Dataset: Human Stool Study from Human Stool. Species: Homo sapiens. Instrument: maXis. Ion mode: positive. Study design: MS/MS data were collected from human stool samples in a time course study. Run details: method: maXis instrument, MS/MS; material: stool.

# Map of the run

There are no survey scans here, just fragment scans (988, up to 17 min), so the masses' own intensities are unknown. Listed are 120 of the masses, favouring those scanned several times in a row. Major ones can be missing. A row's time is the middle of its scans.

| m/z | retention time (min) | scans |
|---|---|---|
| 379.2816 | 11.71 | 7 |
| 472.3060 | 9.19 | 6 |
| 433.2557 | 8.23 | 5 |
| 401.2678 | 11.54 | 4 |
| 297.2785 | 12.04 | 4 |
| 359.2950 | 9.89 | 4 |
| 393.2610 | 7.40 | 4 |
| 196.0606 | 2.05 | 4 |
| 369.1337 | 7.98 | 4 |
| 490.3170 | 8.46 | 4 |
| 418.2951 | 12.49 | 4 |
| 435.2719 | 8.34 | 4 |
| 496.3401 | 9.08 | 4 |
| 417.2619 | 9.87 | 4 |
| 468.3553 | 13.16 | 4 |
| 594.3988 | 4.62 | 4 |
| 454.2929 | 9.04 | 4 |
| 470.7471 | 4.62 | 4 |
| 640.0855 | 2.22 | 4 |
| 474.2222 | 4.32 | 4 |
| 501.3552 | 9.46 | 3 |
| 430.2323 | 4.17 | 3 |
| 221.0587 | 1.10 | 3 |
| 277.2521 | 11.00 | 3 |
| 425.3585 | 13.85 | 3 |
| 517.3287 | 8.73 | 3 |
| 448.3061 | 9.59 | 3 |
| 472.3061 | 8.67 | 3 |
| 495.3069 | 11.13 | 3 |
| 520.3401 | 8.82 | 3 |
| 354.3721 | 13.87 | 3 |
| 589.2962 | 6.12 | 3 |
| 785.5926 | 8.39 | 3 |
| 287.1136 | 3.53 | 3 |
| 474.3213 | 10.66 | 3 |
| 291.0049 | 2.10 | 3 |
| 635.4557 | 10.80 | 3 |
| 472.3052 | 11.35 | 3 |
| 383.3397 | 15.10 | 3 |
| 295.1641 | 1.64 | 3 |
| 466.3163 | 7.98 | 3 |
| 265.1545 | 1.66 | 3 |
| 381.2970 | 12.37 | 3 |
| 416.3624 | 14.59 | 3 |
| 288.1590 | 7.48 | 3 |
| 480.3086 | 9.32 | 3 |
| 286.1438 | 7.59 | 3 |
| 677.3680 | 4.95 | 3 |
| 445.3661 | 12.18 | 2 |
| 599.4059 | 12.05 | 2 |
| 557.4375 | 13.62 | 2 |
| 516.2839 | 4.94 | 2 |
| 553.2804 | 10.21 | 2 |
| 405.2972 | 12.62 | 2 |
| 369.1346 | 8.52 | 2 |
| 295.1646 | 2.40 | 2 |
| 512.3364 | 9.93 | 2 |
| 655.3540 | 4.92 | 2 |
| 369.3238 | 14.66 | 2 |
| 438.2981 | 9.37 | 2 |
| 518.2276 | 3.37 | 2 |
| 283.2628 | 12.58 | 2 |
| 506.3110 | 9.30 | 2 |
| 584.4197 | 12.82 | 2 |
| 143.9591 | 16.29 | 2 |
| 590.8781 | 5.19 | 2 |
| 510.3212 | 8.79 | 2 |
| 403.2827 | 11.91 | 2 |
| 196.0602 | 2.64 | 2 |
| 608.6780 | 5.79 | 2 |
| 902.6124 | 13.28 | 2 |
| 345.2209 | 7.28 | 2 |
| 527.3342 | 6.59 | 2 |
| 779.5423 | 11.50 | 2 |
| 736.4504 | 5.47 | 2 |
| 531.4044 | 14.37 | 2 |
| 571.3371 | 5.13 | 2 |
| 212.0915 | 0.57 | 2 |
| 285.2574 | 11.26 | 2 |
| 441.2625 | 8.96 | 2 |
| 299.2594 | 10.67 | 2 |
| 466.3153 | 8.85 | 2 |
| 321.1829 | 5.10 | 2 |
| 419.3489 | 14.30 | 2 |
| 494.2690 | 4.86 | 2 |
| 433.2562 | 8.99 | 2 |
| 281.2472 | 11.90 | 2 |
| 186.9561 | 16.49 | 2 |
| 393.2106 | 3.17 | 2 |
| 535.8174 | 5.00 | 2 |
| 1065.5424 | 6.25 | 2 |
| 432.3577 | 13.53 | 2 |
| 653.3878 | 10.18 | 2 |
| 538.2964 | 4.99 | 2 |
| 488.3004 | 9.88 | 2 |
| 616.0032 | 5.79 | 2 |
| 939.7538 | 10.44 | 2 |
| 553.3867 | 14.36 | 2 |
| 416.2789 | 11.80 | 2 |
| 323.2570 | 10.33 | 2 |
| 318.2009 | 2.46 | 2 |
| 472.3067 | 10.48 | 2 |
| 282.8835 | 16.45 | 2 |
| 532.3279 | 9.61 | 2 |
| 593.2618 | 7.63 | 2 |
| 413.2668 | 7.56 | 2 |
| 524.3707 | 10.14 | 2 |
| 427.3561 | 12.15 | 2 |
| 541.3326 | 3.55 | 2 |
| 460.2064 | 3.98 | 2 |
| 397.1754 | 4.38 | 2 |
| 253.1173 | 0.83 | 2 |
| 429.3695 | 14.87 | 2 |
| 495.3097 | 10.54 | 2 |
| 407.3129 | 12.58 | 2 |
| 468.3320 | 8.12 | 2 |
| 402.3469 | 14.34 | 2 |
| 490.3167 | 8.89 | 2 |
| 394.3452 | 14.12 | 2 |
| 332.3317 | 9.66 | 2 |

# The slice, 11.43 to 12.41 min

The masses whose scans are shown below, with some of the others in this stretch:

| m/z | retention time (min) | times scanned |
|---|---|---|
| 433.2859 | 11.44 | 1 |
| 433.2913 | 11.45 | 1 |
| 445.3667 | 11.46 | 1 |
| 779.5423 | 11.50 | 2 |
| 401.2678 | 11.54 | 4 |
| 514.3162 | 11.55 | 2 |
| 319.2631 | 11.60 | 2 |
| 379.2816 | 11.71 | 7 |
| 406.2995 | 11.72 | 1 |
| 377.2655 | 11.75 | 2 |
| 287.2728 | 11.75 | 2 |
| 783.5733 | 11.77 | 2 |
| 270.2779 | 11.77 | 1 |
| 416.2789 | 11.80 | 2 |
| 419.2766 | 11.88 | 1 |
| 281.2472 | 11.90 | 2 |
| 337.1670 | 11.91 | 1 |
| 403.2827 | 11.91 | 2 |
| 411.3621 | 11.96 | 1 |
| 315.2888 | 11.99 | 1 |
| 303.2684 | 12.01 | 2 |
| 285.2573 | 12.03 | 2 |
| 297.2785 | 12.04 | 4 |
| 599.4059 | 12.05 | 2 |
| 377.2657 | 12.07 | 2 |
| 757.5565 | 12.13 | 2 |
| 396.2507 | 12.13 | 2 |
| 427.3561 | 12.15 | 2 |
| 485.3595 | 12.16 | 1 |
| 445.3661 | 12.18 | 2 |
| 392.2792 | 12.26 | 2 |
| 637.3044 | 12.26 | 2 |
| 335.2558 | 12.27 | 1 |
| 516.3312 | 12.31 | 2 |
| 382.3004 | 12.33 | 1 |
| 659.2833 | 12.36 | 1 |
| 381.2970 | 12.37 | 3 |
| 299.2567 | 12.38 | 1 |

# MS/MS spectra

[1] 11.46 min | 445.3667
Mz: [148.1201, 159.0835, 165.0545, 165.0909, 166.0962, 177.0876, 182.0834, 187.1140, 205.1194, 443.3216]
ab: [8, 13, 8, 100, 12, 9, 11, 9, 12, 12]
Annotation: Tentative composition C29H49O3+. Estimated probability 0.61. Class: Prenol lipids.
Fragment ions: 165.0909: C10H13O2+; 165.0545: C9H9O3+

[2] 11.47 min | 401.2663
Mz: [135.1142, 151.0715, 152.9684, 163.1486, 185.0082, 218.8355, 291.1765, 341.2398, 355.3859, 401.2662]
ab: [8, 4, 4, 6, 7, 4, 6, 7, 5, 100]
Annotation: Tentative composition C23H38NaO4+.

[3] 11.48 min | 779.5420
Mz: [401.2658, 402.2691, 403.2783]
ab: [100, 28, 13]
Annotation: Tentative composition C46H76NaO8+. This ion alone may not settle the call. Estimated probability 0.69.

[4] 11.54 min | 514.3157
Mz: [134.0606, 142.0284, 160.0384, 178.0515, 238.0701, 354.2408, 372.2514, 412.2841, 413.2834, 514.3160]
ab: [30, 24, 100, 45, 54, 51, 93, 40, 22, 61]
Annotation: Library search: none. Formula: undetermined.

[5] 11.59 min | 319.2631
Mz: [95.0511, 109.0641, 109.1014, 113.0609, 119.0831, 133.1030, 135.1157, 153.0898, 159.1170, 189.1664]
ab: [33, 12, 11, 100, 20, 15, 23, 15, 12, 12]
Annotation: Composition C21H35O2+; not identified further. Estimated probability 0.95.
Fragment ions: 159.1170: C12H15+ (C9H20O2 lost); 153.0898: C9H13O2+ (C12H22 lost); 135.1157: C10H15+ (C11H20O2 lost); 113.0609: C6H9O2+; 109.1014: C8H13+; 109.0641: C7H9O+
Candidates for C21H34O2 [M+H]+, with the chance of each: 3alpha-hydroxy-5alpha-pregnan-20-one, CC(=O)C1CCC2C3CCC4CC(O)CCC4(C)C3CCC12C, p=0.25; Methasterone, CC1CC2(C)C(CCC3C2CCC2(C)C3CCC2(C)O)CC1=O, p=0.05; COC1CCC2(C)C(=CCC3C2CCC2(C)C(OC)CCC32)C1, p=0.03; something else, p=0.67

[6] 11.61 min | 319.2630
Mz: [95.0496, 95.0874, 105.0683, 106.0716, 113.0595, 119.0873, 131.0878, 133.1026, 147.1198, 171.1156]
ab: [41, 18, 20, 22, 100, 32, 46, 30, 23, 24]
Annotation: Composition C21H35O2+; not identified further.

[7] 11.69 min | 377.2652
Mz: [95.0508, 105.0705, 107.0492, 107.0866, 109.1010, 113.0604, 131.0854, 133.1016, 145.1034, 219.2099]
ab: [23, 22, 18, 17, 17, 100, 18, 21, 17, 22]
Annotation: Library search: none. Candidate ion formulas, none certain: C18H37N2O6+ 0.11. Fragments with one fitting formula: 133.1016 C10H13+, 131.0854 C10H11+, 113.0604 C6H9O2+, 109.1010 C8H13+, 107.0866 C8H11+, 105.0705 C8H9+.

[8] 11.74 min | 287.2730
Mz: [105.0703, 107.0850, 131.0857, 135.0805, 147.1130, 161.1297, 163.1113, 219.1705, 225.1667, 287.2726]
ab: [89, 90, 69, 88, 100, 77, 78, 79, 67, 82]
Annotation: Tentative composition C21H35+. Much of the strong signal is not assigned to this ion.

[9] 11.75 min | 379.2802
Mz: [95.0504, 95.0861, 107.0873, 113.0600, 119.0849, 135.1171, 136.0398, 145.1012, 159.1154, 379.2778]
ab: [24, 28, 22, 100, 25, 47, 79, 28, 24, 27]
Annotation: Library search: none. Formula: undetermined. Fragments with one fitting formula: 145.1012 C11H13+, 135.1171 C10H15+, 95.0861 C7H11+, 95.0504 C6H7O+.

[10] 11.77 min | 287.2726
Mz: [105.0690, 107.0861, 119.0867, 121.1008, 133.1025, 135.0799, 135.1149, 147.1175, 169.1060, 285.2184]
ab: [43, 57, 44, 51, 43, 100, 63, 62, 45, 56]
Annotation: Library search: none. Formula: undetermined. Fragments with one fitting formula: 147.1175 C11H15+, 133.1025 C10H13+, 121.1008 C9H13+, 119.0867 C9H11+, 107.0861 C8H11+.

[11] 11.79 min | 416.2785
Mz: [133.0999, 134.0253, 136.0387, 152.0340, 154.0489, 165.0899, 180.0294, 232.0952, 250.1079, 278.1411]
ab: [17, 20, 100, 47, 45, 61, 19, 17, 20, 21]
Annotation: Ion C25H38NO4+, likely [M+H]+ of C25H37NO4; structure open. Estimated probability 0.89. Class: Benzene and substituted derivatives.
Fragment ions: 250.1079: C13H16NO4+ (C12H22 lost); 232.0952: C13H14NO3+ (C12H24O lost); 180.0294: C8H6NO4+; 165.0899: C10H13O2+; 154.0489: C7H8NO3+; 152.0340: C7H6NO3+; 136.0387: C7H6NO2+

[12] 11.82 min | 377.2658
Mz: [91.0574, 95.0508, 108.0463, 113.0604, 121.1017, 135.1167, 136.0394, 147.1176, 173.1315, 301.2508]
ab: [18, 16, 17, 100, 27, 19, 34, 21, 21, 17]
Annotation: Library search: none. Formula: undetermined. Fragments with one fitting formula: 147.1176 C11H15+, 135.1167 C10H15+, 121.1017 C9H13+, 113.0604 C6H9O2+.

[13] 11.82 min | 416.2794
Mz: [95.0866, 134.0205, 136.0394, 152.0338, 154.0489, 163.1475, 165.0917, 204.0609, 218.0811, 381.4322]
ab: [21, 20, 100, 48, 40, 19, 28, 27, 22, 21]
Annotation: Tentative composition C25H38NO4+. Estimated probability 0.67.
Fragment ions: 218.0811: C12H12NO3+ (C13H26O lost); 165.0917: C10H13O2+; 163.1475: C12H19+; 154.0489: C7H8NO3+; 152.0338: C7H6NO3+; 95.0866: C7H11+

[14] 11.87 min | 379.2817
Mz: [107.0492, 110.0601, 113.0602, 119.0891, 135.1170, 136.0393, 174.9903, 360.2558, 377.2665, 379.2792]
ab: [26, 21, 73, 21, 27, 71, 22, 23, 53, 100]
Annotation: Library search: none. Formula: undetermined. Fragments with one fitting formula: 135.1170 C10H15+.

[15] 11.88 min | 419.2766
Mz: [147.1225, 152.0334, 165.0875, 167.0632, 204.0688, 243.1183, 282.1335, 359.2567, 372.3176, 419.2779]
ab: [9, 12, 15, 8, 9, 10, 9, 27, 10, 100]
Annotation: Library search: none. Formula: undetermined. Precursor loses C2H4O2 to 359.2567.

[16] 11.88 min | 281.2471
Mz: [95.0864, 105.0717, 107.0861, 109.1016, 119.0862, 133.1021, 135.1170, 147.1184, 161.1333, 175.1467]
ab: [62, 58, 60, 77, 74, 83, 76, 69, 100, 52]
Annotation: Composition C18H33O2+; not identified further. Estimated probability 1.00.
Fragment ions: 135.1170: C10H15+ (C8H18O2 lost); 133.1021: C10H13+; 119.0862: C9H11+; 109.1016: C8H13+ (C10H20O2 lost); 107.0861: C8H11+ (C10H22O2 lost); 95.0864: C7H11+ (C11H22O2 lost)

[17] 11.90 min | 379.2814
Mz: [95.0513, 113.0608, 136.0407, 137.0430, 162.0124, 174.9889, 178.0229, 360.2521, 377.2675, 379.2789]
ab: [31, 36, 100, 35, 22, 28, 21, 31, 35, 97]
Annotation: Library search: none. Formula: undetermined. Fragments with one fitting formula: 113.0608 C6H9O2+.

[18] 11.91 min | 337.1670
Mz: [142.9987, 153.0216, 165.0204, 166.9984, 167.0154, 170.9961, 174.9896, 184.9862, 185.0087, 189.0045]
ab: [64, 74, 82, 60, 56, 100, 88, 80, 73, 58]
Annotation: Likely metal adduct ion. Estimated probability 0.62.

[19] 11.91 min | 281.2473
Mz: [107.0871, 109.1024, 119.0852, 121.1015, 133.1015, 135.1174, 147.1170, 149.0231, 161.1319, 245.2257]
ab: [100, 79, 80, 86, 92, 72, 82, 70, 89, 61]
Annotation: Composition C18H33O2+; not identified further. Estimated probability 1.00. Class: Fatty Acyls.
Fragment ions: 245.2257: C18H29+ (2 H2O lost); 147.1170: C11H15+; 135.1174: C10H15+ (C8H18O2 lost); 133.1015: C10H13+; 121.1015: C9H13+ (C9H20O2 lost); 119.0852: C9H11+; 109.1024: C8H13+ (C10H20O2 lost)

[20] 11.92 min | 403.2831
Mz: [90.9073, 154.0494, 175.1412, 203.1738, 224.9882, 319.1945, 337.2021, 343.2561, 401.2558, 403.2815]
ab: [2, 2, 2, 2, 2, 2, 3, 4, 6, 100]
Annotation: Tentative composition C25H39O4+. This scan alone may not settle the call.

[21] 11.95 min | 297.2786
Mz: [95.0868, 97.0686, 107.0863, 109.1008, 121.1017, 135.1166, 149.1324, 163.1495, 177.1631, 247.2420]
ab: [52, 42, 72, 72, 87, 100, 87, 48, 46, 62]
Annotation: Tentatively the lipid FA 18:1 methyl ester (C19H36O2, [M+H]+). Estimated probability 0.55.
Fragment ions: 247.2420: C18H31+; 149.1324: C11H17+; 135.1166: C10H15+; 121.1017: C9H13+; 109.1008: C8H13+ (C11H24O2 lost); 107.0863: C8H11+; 95.0868: C7H11+

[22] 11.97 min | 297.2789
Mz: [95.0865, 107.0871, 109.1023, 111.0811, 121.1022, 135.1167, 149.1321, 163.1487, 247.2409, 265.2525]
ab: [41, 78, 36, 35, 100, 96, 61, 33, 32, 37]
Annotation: Tentatively the lipid FA 18:1 methyl ester (C19H36O2, [M+H]+). Estimated probability 0.56.
Fragment ions: 265.2525: C18H33O+ (CH4O lost); 247.2409: C18H31+; 163.1487: C12H19+; 149.1321: C11H17+; 135.1167: C10H15+; 121.1022: C9H13+; 111.0811: C7H11O+ (C12H26O lost); 109.1023: C8H13+ (C11H24O2 lost); 95.0865: C7H11+

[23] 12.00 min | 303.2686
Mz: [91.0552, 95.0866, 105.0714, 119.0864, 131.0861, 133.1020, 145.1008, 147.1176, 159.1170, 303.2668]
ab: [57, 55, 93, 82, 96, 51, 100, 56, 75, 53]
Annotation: Composition C21H35O+; not identified further. Estimated probability 0.98.
Fragment ions: 303.2668: precursor; 159.1170: C12H15+ (C9H20O lost); 147.1176: C11H15+ (C10H20O lost); 145.1008: C11H13+ (C10H22O lost); 133.1020: C10H13+ (C11H22O lost); 131.0861: C10H11+ (C11H24O lost); 119.0864: C9H11+ (C12H24O lost); 95.0866: C7H11+; 91.0552: C7H7+

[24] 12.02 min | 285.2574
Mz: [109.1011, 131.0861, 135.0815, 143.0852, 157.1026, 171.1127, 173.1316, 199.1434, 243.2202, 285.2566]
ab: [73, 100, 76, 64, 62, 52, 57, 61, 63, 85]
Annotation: Tentative composition C21H33+. Much of the strong signal is not assigned to this ion.

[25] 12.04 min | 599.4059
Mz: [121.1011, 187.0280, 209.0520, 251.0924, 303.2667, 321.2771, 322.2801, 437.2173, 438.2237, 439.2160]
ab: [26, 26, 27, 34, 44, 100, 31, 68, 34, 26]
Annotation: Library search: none. Formula: undetermined. Fragments with one fitting formula: 121.1011 C9H13+.

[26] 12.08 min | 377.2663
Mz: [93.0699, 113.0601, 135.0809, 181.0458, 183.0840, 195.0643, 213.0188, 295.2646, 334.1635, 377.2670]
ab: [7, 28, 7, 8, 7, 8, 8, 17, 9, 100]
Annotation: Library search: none. Formula: undetermined. Fragments with one fitting formula: 93.0699 C7H9+.

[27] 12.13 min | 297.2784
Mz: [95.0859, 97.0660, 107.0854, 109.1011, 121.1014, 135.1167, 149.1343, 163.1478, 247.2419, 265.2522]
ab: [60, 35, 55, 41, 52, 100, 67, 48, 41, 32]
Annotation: Tentatively the lipid FA 18:1 methyl ester (C19H36O2, [M+H]+). Estimated probability 0.55.
Fragment ions: 265.2522: C18H33O+ (CH4O lost); 247.2419: C18H31+; 163.1478: C12H19+; 135.1167: C10H15+; 121.1014: C9H13+; 109.1011: C8H13+ (C11H24O2 lost); 107.0854: C8H11+; 97.0660: C6H9O+; 95.0859: C7H11+

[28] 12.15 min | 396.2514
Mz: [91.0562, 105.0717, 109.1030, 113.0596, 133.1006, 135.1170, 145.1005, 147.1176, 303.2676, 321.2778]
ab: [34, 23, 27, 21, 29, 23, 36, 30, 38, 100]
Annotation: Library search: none. Formula: undetermined. Fragments with one fitting formula: 147.1176 C11H15+, 135.1170 C10H15+.

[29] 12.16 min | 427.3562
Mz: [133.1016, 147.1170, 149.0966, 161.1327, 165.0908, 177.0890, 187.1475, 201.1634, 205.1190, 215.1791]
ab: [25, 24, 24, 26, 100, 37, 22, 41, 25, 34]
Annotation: Tentative composition C29H47O2+. This scan alone may not settle the call. Estimated probability 0.86.
Fragment ions: 215.1791: C16H23+; 201.1634: C15H21+; 187.1475: C14H19+; 165.0908: C10H13O2+; 161.1327: C12H17+; 149.0966: C10H13O+; 147.1170: C11H15+; 133.1016: C10H13+

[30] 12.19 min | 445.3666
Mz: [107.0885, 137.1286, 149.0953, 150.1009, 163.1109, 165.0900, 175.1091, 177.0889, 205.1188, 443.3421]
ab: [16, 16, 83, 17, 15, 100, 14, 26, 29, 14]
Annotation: Tentative composition C29H49O3+. Much of the strong signal is not assigned to this ion.

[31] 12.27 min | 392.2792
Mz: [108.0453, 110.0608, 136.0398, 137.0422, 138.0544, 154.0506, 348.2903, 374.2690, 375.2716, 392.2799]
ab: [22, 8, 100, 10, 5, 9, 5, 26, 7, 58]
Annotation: Composition C23H38NO4+; not identified further. Estimated probability 1.00. Class: Benzene and substituted derivatives.
Fragment ions: 392.2799: precursor; 374.2690: C23H36NO3+ (H2O lost); 348.2903: C22H38NO2+ (CO2 lost); 154.0506: C7H8NO3+; 138.0544: C7H8NO2+; 136.0398: C7H6NO2+; 110.0608: C6H8NO+; 108.0453: C6H6NO+

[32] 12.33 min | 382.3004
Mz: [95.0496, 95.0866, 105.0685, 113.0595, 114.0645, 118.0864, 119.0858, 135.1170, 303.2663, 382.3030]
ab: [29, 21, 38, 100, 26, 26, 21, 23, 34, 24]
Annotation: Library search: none. Formula: undetermined. Fragments with one fitting formula: 135.1170 C10H15+, 119.0858 C9H11+, 118.0864 C5H12NO2+, 95.0866 C7H11+.

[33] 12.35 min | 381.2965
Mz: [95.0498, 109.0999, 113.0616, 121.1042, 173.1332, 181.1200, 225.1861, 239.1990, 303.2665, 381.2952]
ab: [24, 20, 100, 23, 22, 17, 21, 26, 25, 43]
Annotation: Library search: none. Formula: undetermined. Fragments with one fitting formula: 173.1332 C13H17+, 95.0498 C6H7O+.

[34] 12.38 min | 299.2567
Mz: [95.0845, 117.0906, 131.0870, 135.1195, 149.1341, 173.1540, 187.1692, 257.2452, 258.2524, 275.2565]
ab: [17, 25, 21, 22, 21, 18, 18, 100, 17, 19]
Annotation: Tentative composition C18H35O3+. This scan alone may not settle the call.

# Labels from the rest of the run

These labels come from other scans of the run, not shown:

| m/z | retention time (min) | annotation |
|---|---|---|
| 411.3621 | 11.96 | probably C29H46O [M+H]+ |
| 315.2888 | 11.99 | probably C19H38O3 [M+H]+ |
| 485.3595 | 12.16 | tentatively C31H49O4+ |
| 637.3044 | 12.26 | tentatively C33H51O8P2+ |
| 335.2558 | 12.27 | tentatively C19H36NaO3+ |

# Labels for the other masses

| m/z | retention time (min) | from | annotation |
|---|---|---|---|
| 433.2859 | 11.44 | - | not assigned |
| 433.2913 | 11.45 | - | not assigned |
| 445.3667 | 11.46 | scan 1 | tentatively C29H49O3+ |
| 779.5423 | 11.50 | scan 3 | tentatively C46H76NaO8+ |
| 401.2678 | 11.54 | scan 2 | tentatively C23H38NaO4+ |
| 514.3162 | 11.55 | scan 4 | not assigned |
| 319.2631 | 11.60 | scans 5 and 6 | C21H35O2+ |
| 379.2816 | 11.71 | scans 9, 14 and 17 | not assigned |
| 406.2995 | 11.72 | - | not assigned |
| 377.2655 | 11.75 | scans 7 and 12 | not assigned |
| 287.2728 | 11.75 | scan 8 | tentatively C21H35+ (the spectrum may be mixed) |
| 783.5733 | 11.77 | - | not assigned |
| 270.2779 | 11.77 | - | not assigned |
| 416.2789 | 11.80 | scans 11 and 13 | probably C25H37NO4 [M+H]+ |
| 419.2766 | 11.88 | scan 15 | not assigned |
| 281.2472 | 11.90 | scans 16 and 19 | C18H33O2+ |
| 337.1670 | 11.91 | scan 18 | probably a metal adduct ion |
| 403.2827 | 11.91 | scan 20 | tentatively C25H39O4+ |
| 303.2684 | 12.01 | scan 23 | C21H35O+ |
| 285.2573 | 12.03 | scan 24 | tentatively C21H33+ (the spectrum may be mixed) |
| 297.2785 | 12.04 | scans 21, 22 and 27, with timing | tentatively FA 18:1 methyl ester, C19H36O2 [M+H]+, though it may just be [M+H-H2O]+ of the molecule that gives 315.2888 (C19H38O3) |
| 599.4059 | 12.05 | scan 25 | not assigned |
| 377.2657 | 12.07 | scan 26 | not assigned |
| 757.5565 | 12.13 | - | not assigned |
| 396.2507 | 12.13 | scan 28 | not assigned |
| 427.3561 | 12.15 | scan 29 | tentatively C29H47O2+ |
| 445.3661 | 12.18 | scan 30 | tentatively C29H49O3+ (the spectrum may be mixed) |
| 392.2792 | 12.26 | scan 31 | C23H38NO4+ |
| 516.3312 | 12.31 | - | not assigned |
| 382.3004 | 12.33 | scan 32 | not assigned |
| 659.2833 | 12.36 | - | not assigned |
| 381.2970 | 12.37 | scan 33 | not assigned |
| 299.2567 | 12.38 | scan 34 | tentatively C18H35O3+ |